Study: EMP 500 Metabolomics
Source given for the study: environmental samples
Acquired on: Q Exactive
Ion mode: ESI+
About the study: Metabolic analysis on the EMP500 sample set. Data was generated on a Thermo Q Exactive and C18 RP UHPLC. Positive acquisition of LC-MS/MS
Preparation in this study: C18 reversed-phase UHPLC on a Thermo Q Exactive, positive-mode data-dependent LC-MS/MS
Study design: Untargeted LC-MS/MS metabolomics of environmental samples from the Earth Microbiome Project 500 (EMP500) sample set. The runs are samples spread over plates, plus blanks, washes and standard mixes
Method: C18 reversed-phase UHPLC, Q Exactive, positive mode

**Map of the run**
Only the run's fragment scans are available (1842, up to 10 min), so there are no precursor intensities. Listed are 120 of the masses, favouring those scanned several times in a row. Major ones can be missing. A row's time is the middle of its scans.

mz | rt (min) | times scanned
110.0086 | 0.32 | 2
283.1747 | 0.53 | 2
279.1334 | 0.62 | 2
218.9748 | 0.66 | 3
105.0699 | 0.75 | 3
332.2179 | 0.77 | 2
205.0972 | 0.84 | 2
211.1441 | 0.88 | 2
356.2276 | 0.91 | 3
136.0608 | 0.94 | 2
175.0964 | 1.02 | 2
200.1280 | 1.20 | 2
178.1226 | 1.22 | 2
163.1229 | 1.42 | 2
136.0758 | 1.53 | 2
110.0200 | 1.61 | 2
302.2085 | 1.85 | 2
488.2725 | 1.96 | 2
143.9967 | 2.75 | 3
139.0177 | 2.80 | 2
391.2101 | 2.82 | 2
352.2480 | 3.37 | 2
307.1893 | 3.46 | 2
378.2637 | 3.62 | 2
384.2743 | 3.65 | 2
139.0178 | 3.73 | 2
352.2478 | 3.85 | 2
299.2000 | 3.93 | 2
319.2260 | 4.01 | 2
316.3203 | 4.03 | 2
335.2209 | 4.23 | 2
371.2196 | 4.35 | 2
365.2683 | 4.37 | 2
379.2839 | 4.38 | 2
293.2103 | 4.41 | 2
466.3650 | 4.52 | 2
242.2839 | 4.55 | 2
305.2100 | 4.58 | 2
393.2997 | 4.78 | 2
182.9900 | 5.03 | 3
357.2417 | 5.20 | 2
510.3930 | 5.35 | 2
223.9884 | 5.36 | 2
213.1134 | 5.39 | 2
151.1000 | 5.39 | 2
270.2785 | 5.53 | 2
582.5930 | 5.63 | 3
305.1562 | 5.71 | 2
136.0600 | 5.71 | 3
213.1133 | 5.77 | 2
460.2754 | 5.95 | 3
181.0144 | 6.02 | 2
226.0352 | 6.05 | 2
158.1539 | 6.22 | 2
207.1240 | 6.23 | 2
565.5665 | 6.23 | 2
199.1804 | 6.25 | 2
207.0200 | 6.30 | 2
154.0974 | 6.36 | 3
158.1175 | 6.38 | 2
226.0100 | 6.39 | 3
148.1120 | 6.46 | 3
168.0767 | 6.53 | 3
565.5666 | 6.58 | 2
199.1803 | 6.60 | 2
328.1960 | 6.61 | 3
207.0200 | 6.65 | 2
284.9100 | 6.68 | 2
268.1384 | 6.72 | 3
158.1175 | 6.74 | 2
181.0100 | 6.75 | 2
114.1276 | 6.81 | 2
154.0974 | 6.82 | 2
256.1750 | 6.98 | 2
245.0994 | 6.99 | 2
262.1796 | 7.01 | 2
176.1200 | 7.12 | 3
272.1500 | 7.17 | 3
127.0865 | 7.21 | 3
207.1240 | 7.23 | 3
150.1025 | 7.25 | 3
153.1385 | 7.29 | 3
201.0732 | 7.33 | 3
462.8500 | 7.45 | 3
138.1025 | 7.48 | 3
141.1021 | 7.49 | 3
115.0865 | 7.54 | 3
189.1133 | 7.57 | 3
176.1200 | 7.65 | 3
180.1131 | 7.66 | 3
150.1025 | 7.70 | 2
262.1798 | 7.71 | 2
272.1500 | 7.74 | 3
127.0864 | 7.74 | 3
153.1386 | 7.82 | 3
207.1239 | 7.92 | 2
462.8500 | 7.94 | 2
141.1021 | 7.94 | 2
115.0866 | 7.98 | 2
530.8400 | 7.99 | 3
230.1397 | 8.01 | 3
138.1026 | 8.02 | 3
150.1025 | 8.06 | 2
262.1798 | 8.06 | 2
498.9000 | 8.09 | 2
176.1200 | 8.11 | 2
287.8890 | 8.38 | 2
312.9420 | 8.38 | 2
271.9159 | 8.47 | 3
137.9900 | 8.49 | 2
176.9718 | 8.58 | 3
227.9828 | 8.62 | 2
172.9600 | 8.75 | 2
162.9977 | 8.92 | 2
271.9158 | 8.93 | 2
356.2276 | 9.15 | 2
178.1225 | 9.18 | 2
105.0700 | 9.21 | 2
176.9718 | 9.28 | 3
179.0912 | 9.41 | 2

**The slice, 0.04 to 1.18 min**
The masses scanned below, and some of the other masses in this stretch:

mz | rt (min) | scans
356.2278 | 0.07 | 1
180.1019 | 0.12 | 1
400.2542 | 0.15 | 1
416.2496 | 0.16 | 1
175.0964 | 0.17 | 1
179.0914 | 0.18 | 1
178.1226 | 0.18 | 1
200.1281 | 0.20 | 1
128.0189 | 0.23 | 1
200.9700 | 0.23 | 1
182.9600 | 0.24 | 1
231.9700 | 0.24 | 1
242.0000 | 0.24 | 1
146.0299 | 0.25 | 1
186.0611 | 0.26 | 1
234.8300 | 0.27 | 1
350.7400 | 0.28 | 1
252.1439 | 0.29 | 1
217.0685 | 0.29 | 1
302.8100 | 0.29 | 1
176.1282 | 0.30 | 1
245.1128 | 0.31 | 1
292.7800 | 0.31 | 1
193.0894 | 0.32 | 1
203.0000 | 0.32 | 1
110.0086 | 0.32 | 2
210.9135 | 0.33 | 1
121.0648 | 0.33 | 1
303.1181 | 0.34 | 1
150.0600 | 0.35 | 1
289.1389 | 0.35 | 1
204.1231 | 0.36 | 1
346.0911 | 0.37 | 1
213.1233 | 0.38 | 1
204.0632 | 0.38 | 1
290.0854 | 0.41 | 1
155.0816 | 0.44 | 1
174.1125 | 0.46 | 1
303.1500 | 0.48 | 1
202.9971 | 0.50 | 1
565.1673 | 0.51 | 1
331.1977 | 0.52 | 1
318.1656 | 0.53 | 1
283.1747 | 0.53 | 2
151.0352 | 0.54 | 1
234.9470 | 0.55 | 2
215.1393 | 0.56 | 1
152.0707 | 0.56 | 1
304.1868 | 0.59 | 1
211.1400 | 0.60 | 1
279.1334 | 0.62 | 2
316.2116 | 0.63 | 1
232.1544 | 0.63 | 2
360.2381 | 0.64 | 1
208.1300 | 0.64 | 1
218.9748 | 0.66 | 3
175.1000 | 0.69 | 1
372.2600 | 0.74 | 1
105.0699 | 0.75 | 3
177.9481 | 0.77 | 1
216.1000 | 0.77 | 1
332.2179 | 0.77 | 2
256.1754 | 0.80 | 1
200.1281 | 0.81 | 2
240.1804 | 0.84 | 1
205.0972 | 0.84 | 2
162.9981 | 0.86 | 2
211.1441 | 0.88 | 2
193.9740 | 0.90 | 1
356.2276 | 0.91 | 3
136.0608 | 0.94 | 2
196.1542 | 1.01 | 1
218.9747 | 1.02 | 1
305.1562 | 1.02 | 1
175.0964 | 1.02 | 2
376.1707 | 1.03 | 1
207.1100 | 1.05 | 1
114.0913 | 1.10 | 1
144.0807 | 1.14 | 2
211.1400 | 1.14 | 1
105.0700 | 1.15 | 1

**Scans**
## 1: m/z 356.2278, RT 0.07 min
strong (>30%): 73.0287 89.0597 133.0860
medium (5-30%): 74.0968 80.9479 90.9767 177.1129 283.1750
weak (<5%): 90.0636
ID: C15H34NO8+; most likely C15H30O8 as [M+NH4]+. No structure assigned. Estimated probability 0.97.
Chance of each structure for C15H30O8 [M+NH4]+: CCOC(=O)CCOCCOCCOCCOCCOCCO, p=0.18; O=CCCOCCOCCOCCOCCOCCOCCO (in silico), p=0.13; OCCOCCOCCOCCOCCOCCOCC1CO1, p=0.06; something else, p=0.63
Fragment ions: 283.1750: C12H27O7+; 177.1129: C8H17O4+; 133.0860: C6H13O3+; 89.0597: C4H9O2+; 73.0287: C3H5O2+

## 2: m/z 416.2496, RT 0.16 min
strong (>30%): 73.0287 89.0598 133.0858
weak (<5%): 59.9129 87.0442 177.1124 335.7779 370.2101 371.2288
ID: C17H38NO10+; most likely C17H34O10 as [M+NH4]+. No structure assigned. Estimated probability 0.90. Likely class: Carboxylic acids and derivatives.
Chance of each structure for C17H34O10 [M+NH4]+: O=COCCOCCOCCOCCOCCOCCOCCOCCO (in silico), p=0.21; something else, p=0.79
Fragment ions: 133.0858: C6H13O3+; 89.0598: C4H9O2+; 87.0442: C4H7O2+; 73.0287: C3H5O2+

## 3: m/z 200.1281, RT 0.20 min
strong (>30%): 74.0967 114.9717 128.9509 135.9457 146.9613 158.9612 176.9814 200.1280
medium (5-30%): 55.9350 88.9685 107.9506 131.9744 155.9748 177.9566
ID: Tentative composition C10H18NO3+. This scan alone may not settle the call. Some main peaks are unassigned, so the spectrum may be mixed.

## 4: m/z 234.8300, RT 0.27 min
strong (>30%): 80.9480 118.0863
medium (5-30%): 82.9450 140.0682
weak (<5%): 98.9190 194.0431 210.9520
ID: Likely inorganic or metal-containing ion. Estimated probability 0.80.

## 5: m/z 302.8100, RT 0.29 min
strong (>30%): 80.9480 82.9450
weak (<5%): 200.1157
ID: Likely inorganic or metal-containing ion. Estimated probability 0.80.

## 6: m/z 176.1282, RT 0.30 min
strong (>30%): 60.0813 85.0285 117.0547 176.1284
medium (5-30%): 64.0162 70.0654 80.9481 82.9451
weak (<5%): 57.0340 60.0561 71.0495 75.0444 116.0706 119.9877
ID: Composition C8H18NO3+; not identified further. Estimated probability 0.96.
Fragment ions: 176.1284: C8H18NO3+ precursor; 117.0547: C5H9O3+; 116.0706: C5H10NO2+; 85.0285: C4H5O2+; 75.0444: C3H7O2+; 71.0495: C4H7O+; 70.0654: C4H8N+; 60.0813: C3H10N+; 57.0340: C3H5O+

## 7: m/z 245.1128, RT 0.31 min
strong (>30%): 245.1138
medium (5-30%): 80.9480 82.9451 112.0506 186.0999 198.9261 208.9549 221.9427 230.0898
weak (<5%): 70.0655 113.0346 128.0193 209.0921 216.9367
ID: Composition C10H17N2O5+; not identified further. This scan alone may not settle the call.

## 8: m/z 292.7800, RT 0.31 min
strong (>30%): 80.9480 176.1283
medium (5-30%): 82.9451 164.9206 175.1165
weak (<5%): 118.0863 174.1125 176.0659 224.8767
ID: Likely inorganic or metal-containing ion. Estimated probability 0.80.

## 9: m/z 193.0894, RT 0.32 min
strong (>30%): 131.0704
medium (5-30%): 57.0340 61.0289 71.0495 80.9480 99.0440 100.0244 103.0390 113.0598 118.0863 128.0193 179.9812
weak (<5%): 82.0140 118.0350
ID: C8H17O3S+; most likely C8H17O3S as [M]+. No structure assigned. Estimated probability 0.83.
Chance of each structure for C8H17O3S [M]+: COC(=O)CC(O)CC[S+](C)C (in silico), p=0.19; something else, p=0.81
Fragment ions: 131.0704: C6H11O3+; 113.0598: C6H9O2+; 103.0390: C4H7O3+; 99.0440: C5H7O2+; 71.0495: C4H7O+; 61.0289: C2H5O2+; 57.0340: C3H5O+

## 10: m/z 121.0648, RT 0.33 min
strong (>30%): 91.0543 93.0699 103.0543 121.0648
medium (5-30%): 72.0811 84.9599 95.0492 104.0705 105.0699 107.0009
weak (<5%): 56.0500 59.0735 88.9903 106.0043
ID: Composition C8H9O+; not identified further. Estimated probability 1.00.
Fragment ions: 121.0648: C8H9O+ precursor; 103.0543: C8H7+; 95.0492: C6H7O+; 93.0699: C7H9+; 91.0543: C7H7+

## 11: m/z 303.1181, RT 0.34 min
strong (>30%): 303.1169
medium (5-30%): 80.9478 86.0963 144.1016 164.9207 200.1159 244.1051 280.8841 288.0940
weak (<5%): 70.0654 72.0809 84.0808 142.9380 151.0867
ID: Tentative composition C12H19N2O7+. Estimated probability 0.60.
Fragment ions: 303.1169: C12H19N2O7+ precursor; 288.0940: C11H16N2O7+•; 244.1051: C10H16N2O5+•; 151.0867: C8H11N2O+; 144.1016: C7H14NO2+; 86.0963: C5H12N+; 84.0808: C5H10N+; 72.0809: C4H10N+; 70.0654: C4H8N+

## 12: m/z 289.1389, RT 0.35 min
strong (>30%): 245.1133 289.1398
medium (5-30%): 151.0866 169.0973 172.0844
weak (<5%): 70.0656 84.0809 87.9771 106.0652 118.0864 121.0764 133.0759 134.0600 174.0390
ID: C12H21N2O6+; most likely C12H20N2O6 as [M+H]+. No structure assigned. Estimated probability 0.95. Likely class: Carboxylic acids and derivatives.
Chance of each structure for C12H20N2O6 [M+H]+: COC1=C(NC(C(=O)O)C(C)O)CC(O)(CO)CC1=N, p=0.45; CN=C1CC(O)(CO)CC(NC(C(=O)O)C(C)O)=C1O (in silico), p=0.03; something else, p=0.52
Fragment ions: 289.1398: C12H21N2O6+ precursor; 245.1133: C10H17N2O5+; 174.0390: C6H8NO5+; 169.0973: C8H13N2O2+; 151.0866: C8H11N2O+; 134.0600: C8H8NO+; 133.0759: C8H9N2+; 121.0764: C7H9N2+; 118.0864: C5H12NO2+; 106.0652: C7H8N+; 84.0809: C5H10N+; 70.0656: C4H8N+

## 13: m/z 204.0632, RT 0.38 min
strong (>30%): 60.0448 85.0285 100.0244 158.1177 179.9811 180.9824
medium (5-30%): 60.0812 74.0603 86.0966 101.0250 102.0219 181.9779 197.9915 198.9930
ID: Tentative composition C9H11NNaO3+. Another ion of the same compound would help confirm this.

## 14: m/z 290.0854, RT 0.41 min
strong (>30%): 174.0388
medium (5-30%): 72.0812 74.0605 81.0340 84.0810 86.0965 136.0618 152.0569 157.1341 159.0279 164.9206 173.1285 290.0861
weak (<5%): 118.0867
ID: C10H13N5NaO4+; most likely C10H13N5O4 as [M+Na]+. No structure assigned. Estimated probability 0.91. Likely class: Purine nucleosides.
Fragment ions: 290.0861: C10H13N5NaO4+ precursor; 174.0388: C5H5N5NaO+; 159.0279: C5H4N4NaO+; 152.0569: C5H6N5O+; 136.0618: C5H6N5+; 84.0810: C5H10N+; 81.0340: C5H5O+; 74.0605: C3H8NO+; 72.0812: C4H10N+

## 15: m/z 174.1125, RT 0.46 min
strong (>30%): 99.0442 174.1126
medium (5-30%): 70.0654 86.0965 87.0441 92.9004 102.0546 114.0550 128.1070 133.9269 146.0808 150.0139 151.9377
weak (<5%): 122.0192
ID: Composition C8H16NO3+; not identified further. Estimated probability 0.98.
Fragment ions: 174.1126: C8H16NO3+ precursor; 146.0808: C6H12NO3+; 128.1070: C7H14NO+; 114.0550: C5H8NO2+; 102.0546: C4H8NO2+; 99.0442: C5H7O2+; 87.0441: C4H7O2+; 86.0965: C5H12N+; 70.0654: C4H8N+

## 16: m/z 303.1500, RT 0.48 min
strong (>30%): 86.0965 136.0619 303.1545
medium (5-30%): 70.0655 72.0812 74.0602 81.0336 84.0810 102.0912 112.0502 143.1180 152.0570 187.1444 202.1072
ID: By mass alone: 112.0502 C4H6N3O+, 86.0965 C5H12N+, 84.0810 C5H10N+, 81.0336 C5H5O+, 74.0602 C3H8NO+, 72.0812 C4H10N+, 70.0655 C4H8N+.

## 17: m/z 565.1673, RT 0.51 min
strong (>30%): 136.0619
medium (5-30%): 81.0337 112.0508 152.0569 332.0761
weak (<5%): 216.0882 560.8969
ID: C20H26N10O8P+; most likely C20H25N10O8P as [M+H]+. No structure assigned. Estimated probability 0.96. Likely class: Purine nucleotides.
Chance of each structure for C20H25N10O8P [M+H]+: dApdA, Nc1ncnc2c1ncn2C1CC(O)C(COP(=O)(O)OC2CC(n3cnc4c(N)ncnc43)OC2CO)O1, p=0.26; Nc1ncnc2c1ncn2C1CC(O)C(COP(=O)(O)OCC2OC(n3cnc4c(N)ncnc43)CC2O)O1, p=0.19; something else, p=0.55
Fragment ions: 152.0569: C5H6N5O+; 136.0619: C5H6N5+; 112.0508: C4H6N3O+; 81.0337: C5H5O+

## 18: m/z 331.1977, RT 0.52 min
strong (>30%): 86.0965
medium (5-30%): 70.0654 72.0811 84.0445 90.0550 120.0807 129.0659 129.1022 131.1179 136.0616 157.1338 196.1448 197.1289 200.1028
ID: C14H27N4O5+; most likely C14H26N4O5 as [M+H]+. No structure assigned. Estimated probability 0.96.
Chance of each structure for C14H26N4O5 [M+H]+: Gln-Leu-Ala, CC(C)CC(NC(=O)C(N)CCC(N)=O)C(=O)NC(C)C(=O)O, p=0.12; Gln-Ile-Ala, CCC(C)C(NC(=O)C(N)CCC(N)=O)C(=O)NC(C)C(=O)O, p=0.05; something else, p=0.83
Fragment ions: 200.1028: C8H14N3O3+; 197.1289: C10H17N2O2+; 196.1448: C10H18N3O+; 157.1338: C8H17N2O+; 131.1179: C6H15N2O+; 129.1022: C6H13N2O+; 129.0659: C5H9N2O2+; 120.0807: C8H10N+; 90.0550: C3H8NO2+; 86.0965: C5H12N+; 84.0445: C4H6NO+; 72.0811: C4H10N+; 70.0654: C4H8N+

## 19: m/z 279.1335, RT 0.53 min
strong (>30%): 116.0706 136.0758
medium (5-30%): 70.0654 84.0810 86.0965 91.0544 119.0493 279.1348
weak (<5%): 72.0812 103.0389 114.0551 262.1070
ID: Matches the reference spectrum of tyrosyl-proline. Formula C14H18N2O4, ion [M+H]+, structure NC(Cc1ccc(O)cc1)C(=O)N1CCCC1C(=O)O. (Carboxylic acids and derivatives).
Fragment ions: 279.1348: C14H19N2O4+ precursor; 262.1070: C14H16NO4+; 136.0758: C8H10NO+ tyrosine immonium; 119.0493: C8H7O+; 116.0706: C5H10NO2+ from *N1CCCC1C(=O)O; 114.0551: C5H8NO2+ from *N1CCCC1C(=O)O; 91.0544: C7H7+ benzyl/tropylium; 86.0965: C5H12N+; 84.0810: C5H10N+; 72.0812: C4H10N+; 70.0654: C4H8N+ pyrrolinium (proline/pyrrolidine immonium)

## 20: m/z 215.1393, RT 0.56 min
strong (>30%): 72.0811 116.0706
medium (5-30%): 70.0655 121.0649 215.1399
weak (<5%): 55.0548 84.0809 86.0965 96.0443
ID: [M+H]+ of Valylproline (C10H18N2O3); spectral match. CC(C)C(N)C(=O)N1CCCC1C(=O)O. Belongs to Carboxylic acids and derivatives.
Fragment ions: 215.1399: C10H19N2O3+ precursor; 116.0706: C5H10NO2+ from *N1CCCC1C(=O)O; 86.0965: C5H12N+; 84.0809: C5H10N+; 72.0811: C4H10N+ valine immonium; 70.0655: C4H8N+ pyrrolinium (proline/pyrrolidine immonium); 55.0548: C4H7+

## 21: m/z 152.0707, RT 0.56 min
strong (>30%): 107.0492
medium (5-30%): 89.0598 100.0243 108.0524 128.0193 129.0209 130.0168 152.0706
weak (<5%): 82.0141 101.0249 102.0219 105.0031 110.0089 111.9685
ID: Composition C8H10NO2+; not identified further. Estimated probability 0.99.
Fragment ions: 152.0706: C8H10NO2+ precursor; 107.0492: C7H7O+

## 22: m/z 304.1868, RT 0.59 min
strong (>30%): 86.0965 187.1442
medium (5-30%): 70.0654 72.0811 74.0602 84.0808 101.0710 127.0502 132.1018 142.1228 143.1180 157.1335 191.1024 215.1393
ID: C13H26N3O5+; most likely C13H25N3O5 as [M+H]+. No structure assigned. Estimated probability 0.98. Likely class: Polypeptides.
Chance of each structure for C13H25N3O5 [M+H]+: Ile-Thr-Ala, CCC(C)C(N)C(=O)NC(C(=O)NC(C)C(=O)O)C(C)O, p=0.45; Leu-Thr-Ala, CC(C)CC(N)C(=O)NC(C(=O)NC(C)C(=O)O)C(C)O, p=0.06; something else, p=0.49
Fragment ions: 215.1393: C10H19N2O3+; 191.1024: C7H15N2O4+; 187.1442: C9H19N2O2+; 157.1335: C8H17N2O+; 143.1180: C7H15N2O+; 142.1228: C8H16NO+; 132.1018: C6H14NO2+; 127.0502: C5H7N2O2+; 101.0710: C4H9N2O+; 86.0965: C5H12N+; 84.0808: C5H10N+; 74.0602: C3H8NO+; 72.0811: C4H10N+; 70.0654: C4H8N+

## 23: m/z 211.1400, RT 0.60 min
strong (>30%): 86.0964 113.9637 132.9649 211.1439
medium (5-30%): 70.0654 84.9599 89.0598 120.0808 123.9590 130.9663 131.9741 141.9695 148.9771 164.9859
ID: By mass alone: 89.0598 C4H9O2+, 86.0964 C5H12N+, 70.0654 C4H8N+.

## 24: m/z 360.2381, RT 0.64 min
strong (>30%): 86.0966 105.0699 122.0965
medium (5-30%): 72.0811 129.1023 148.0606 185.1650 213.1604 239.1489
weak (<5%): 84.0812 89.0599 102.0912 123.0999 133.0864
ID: Tentative composition C18H34NO6+. Estimated probability 0.78.
Fragment ions: 239.1489: C10H23O6+; 105.0699: C8H9+

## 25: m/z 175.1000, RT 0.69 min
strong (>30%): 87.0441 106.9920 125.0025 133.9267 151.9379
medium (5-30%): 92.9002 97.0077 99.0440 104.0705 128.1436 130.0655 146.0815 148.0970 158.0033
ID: By mass alone: 130.0655 C9H8N+.

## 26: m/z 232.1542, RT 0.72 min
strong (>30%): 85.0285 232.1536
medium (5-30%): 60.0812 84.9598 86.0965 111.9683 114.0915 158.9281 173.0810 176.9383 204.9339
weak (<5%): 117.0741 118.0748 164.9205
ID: Level 3: CAR 4:0 | C11H21NO4 | [M+H]+.
Fragment ions: 232.1536: C11H22NO4+ precursor; 173.0810: C8H13O4+; 114.0915: C6H12NO+; 86.0965: C5H12N+; 85.0285: C4H5O2+; 60.0812: C3H10N+

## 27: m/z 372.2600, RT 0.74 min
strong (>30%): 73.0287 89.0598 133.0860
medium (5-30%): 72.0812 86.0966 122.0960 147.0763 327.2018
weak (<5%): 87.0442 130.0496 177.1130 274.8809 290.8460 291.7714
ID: Precursor loses C2H7N to 327.2018. Tentative formulas, best first: C17H34N5O4+, score 0.54. Top candidate: [M+H]+ of C17H33N5O4. If C17H34N5O4+: fragments: 327.2018 C15H27N4O4+, 147.0763 C5H11N2O3+, 122.0960 C8H12N+, 86.0966 C5H12N+, 73.0287 C3H5O2+, 72.0812 C4H10N+.

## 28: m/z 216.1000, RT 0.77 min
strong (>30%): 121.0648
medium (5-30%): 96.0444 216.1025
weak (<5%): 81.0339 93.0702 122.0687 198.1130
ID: C13H14NO2+; most likely C13H13NO2 as [M+H]+. No structure assigned. Estimated probability 0.85.
Fragment ions: 216.1025: C13H14NO2+ precursor; 121.0648: C8H9O+; 96.0444: C5H6NO+

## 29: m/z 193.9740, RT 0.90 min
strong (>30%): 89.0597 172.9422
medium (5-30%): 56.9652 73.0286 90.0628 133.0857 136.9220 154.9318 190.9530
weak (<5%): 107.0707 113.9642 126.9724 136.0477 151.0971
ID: Unknown.

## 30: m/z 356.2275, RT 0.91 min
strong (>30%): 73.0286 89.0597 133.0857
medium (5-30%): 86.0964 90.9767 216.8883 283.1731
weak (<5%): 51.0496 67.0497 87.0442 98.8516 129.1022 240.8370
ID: C15H34NO8+; most likely C15H30O8 as [M+NH4]+. No structure assigned. Estimated probability 0.96.
Chance of each structure for C15H30O8 [M+NH4]+: CCOC(=O)CCOCCOCCOCCOCCOCCO, p=0.18; O=CCCOCCOCCOCCOCCOCCOCCO (in silico), p=0.13; OCCOCCOCCOCCOCCOCCOCC1CO1, p=0.06; something else, p=0.63
Fragment ions: 133.0857: C6H13O3+; 89.0597: C4H9O2+; 87.0442: C4H7O2+; 73.0286: C3H5O2+

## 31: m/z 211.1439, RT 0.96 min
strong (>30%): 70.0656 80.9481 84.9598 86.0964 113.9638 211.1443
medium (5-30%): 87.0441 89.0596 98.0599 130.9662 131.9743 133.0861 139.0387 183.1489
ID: [M+H]+ of C11H18N2O2; a weak lead is Cyclo(proline-leucine), CC(C)CC1NC(=O)C2CCCN2C1=O or something close to it. Estimated probability 0.50. Likely class: Carboxylic acids and derivatives.
Chance of each structure for C11H18N2O2 [M+H]+: Cyclo(proline-leucine), CC(C)CC1NC(=O)C2CCCN2C1=O, p=0.31; something else, p=0.69
Fragment ions: 211.1443: C11H19N2O2+ precursor; 183.1489: C10H19N2O+; 98.0599: C5H8NO+; 87.0441: C4H7O2+; 86.0964: C5H12N+; 70.0656: C4H8N+

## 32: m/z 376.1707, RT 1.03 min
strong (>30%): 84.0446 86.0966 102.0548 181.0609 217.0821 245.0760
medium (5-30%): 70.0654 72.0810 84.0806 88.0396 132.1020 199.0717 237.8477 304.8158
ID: C15H26N3O8+; most likely C15H25N3O8 as [M+H]+. No structure assigned. Estimated probability 0.96. Likely class: Polypeptides.
Chance of each structure for C15H25N3O8 [M+H]+: Asp-Glu-Leu, CC(C)CC(NC(=O)C(CCC(=O)O)NC(=O)C(N)CC(=O)O)C(=O)O, p=0.10; Asp-Glu-Ile, CCC(C)C(NC(=O)C(CCC(=O)O)NC(=O)C(N)CC(=O)O)C(=O)O, p=0.07; Glu-Asp-Ile, CCC(C)C(NC(=O)C(CC(=O)O)NC(=O)C(N)CCC(=O)O)C(=O)O, p=0.04; something else, p=0.79
Fragment ions: 245.0760: C9H13N2O6+; 217.0821: C8H13N2O5+; 199.0717: C8H11N2O4+; 181.0609: C8H9N2O3+; 132.1020: C6H14NO2+; 102.0548: C4H8NO2+; 88.0396: C3H6NO2+; 86.0966: C5H12N+; 84.0806: C5H10N+; 84.0446: C4H6NO+; 72.0810: C4H10N+; 70.0654: C4H8N+

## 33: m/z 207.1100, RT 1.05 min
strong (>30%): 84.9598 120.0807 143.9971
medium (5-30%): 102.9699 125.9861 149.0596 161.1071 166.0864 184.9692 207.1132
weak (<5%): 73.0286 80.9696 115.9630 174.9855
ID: Composition C9H16N2NaO2+; not identified further. Another ion of the same compound would help confirm this. Some main peaks are unassigned, so the spectrum may be mixed.

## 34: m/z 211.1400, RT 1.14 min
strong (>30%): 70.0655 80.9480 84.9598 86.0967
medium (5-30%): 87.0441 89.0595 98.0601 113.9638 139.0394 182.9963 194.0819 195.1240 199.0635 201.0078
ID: By mass alone: 89.0595 C4H9O2+, 87.0441 C4H7O2+, 86.0967 C5H12N+.

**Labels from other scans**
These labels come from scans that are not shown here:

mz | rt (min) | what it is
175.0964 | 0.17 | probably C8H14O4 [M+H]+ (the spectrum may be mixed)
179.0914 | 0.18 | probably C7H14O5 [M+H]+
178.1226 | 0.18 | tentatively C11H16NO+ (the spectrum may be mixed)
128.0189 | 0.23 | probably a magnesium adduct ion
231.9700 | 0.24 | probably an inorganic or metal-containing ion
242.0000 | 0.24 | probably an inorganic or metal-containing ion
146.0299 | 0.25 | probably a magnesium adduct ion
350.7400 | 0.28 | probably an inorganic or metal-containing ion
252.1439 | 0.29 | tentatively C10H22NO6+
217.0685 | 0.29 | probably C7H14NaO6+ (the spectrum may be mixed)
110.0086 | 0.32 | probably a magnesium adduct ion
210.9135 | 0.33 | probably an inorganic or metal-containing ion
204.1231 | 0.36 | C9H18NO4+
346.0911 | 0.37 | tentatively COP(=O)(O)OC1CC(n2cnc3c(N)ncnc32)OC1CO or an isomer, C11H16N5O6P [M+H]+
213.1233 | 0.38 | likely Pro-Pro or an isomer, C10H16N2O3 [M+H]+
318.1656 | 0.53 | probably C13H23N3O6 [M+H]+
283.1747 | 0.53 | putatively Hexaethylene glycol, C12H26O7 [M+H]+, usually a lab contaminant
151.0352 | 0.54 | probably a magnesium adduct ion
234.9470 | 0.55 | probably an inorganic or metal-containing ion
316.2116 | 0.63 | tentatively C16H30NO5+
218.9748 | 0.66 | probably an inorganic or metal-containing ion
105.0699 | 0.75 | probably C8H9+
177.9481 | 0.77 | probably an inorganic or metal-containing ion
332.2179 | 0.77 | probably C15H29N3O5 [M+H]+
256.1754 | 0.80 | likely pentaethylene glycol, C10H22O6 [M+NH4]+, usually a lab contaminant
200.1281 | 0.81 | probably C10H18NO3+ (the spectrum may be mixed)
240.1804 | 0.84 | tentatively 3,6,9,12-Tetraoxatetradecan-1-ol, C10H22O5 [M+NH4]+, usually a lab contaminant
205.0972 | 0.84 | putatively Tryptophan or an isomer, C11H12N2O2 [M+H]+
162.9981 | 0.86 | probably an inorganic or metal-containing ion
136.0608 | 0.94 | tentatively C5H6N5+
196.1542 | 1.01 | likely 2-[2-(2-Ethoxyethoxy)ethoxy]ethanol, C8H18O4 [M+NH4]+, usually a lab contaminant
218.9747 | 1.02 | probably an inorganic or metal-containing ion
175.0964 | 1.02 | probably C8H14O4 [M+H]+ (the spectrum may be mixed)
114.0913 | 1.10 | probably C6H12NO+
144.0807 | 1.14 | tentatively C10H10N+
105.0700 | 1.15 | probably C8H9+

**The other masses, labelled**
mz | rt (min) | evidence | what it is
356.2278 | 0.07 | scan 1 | probably C15H30O8 [M+NH4]+
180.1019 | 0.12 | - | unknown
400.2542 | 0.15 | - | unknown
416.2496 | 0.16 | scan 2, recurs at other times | probably C17H34O10 [M+NH4]+ (perhaps background, or a peak's tail)
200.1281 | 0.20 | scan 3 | tentatively C10H18NO3+ (the spectrum may be mixed)
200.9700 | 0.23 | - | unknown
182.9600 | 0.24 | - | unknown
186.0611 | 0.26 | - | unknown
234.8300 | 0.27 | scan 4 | probably an inorganic or metal-containing ion
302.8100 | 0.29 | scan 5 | probably an inorganic or metal-containing ion
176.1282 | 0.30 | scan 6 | C8H18NO3+
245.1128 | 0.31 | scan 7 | probably C10H17N2O5+
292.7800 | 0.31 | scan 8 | probably an inorganic or metal-containing ion
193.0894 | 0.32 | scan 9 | probably C8H17O3S [M]+
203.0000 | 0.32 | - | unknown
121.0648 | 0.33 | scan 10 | C8H9O+
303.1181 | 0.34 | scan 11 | tentatively C12H19N2O7+
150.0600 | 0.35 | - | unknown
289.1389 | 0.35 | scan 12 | probably C12H20N2O6 [M+H]+
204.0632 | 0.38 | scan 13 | tentatively C9H11NNaO3+
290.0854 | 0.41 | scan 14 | probably C10H13N5O4 [M+Na]+
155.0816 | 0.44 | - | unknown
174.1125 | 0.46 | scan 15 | C8H16NO3+
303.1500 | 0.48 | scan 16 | unknown
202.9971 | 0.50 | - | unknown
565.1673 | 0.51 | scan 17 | probably C20H25N10O8P [M+H]+
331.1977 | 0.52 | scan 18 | probably C14H26N4O5 [M+H]+
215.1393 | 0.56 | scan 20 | putatively Valylproline, C10H18N2O3 [M+H]+
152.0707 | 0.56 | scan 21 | C8H10NO2+
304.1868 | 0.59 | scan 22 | probably C13H25N3O5 [M+H]+
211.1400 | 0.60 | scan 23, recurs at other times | unknown (perhaps background, or a peak's tail)
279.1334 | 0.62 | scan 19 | putatively tyrosyl-proline, C14H18N2O4 [M+H]+
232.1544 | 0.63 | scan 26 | CAR 4:0, C11H21NO4 [M+H]+
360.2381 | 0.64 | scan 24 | tentatively C18H34NO6+
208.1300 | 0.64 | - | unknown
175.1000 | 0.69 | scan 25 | unknown
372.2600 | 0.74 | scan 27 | unknown
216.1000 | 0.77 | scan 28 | probably C13H13NO2 [M+H]+
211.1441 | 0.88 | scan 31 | tentatively Cyclo(proline-leucine) or an isomer, C11H18N2O2 [M+H]+
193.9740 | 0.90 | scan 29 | unknown
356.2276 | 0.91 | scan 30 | probably C15H30O8 [M+NH4]+
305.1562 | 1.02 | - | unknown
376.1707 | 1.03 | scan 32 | probably C15H25N3O8 [M+H]+
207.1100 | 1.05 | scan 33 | probably C9H16N2NaO2+ (the spectrum may be mixed)
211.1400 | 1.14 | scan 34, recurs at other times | unknown (perhaps background, or a peak's tail)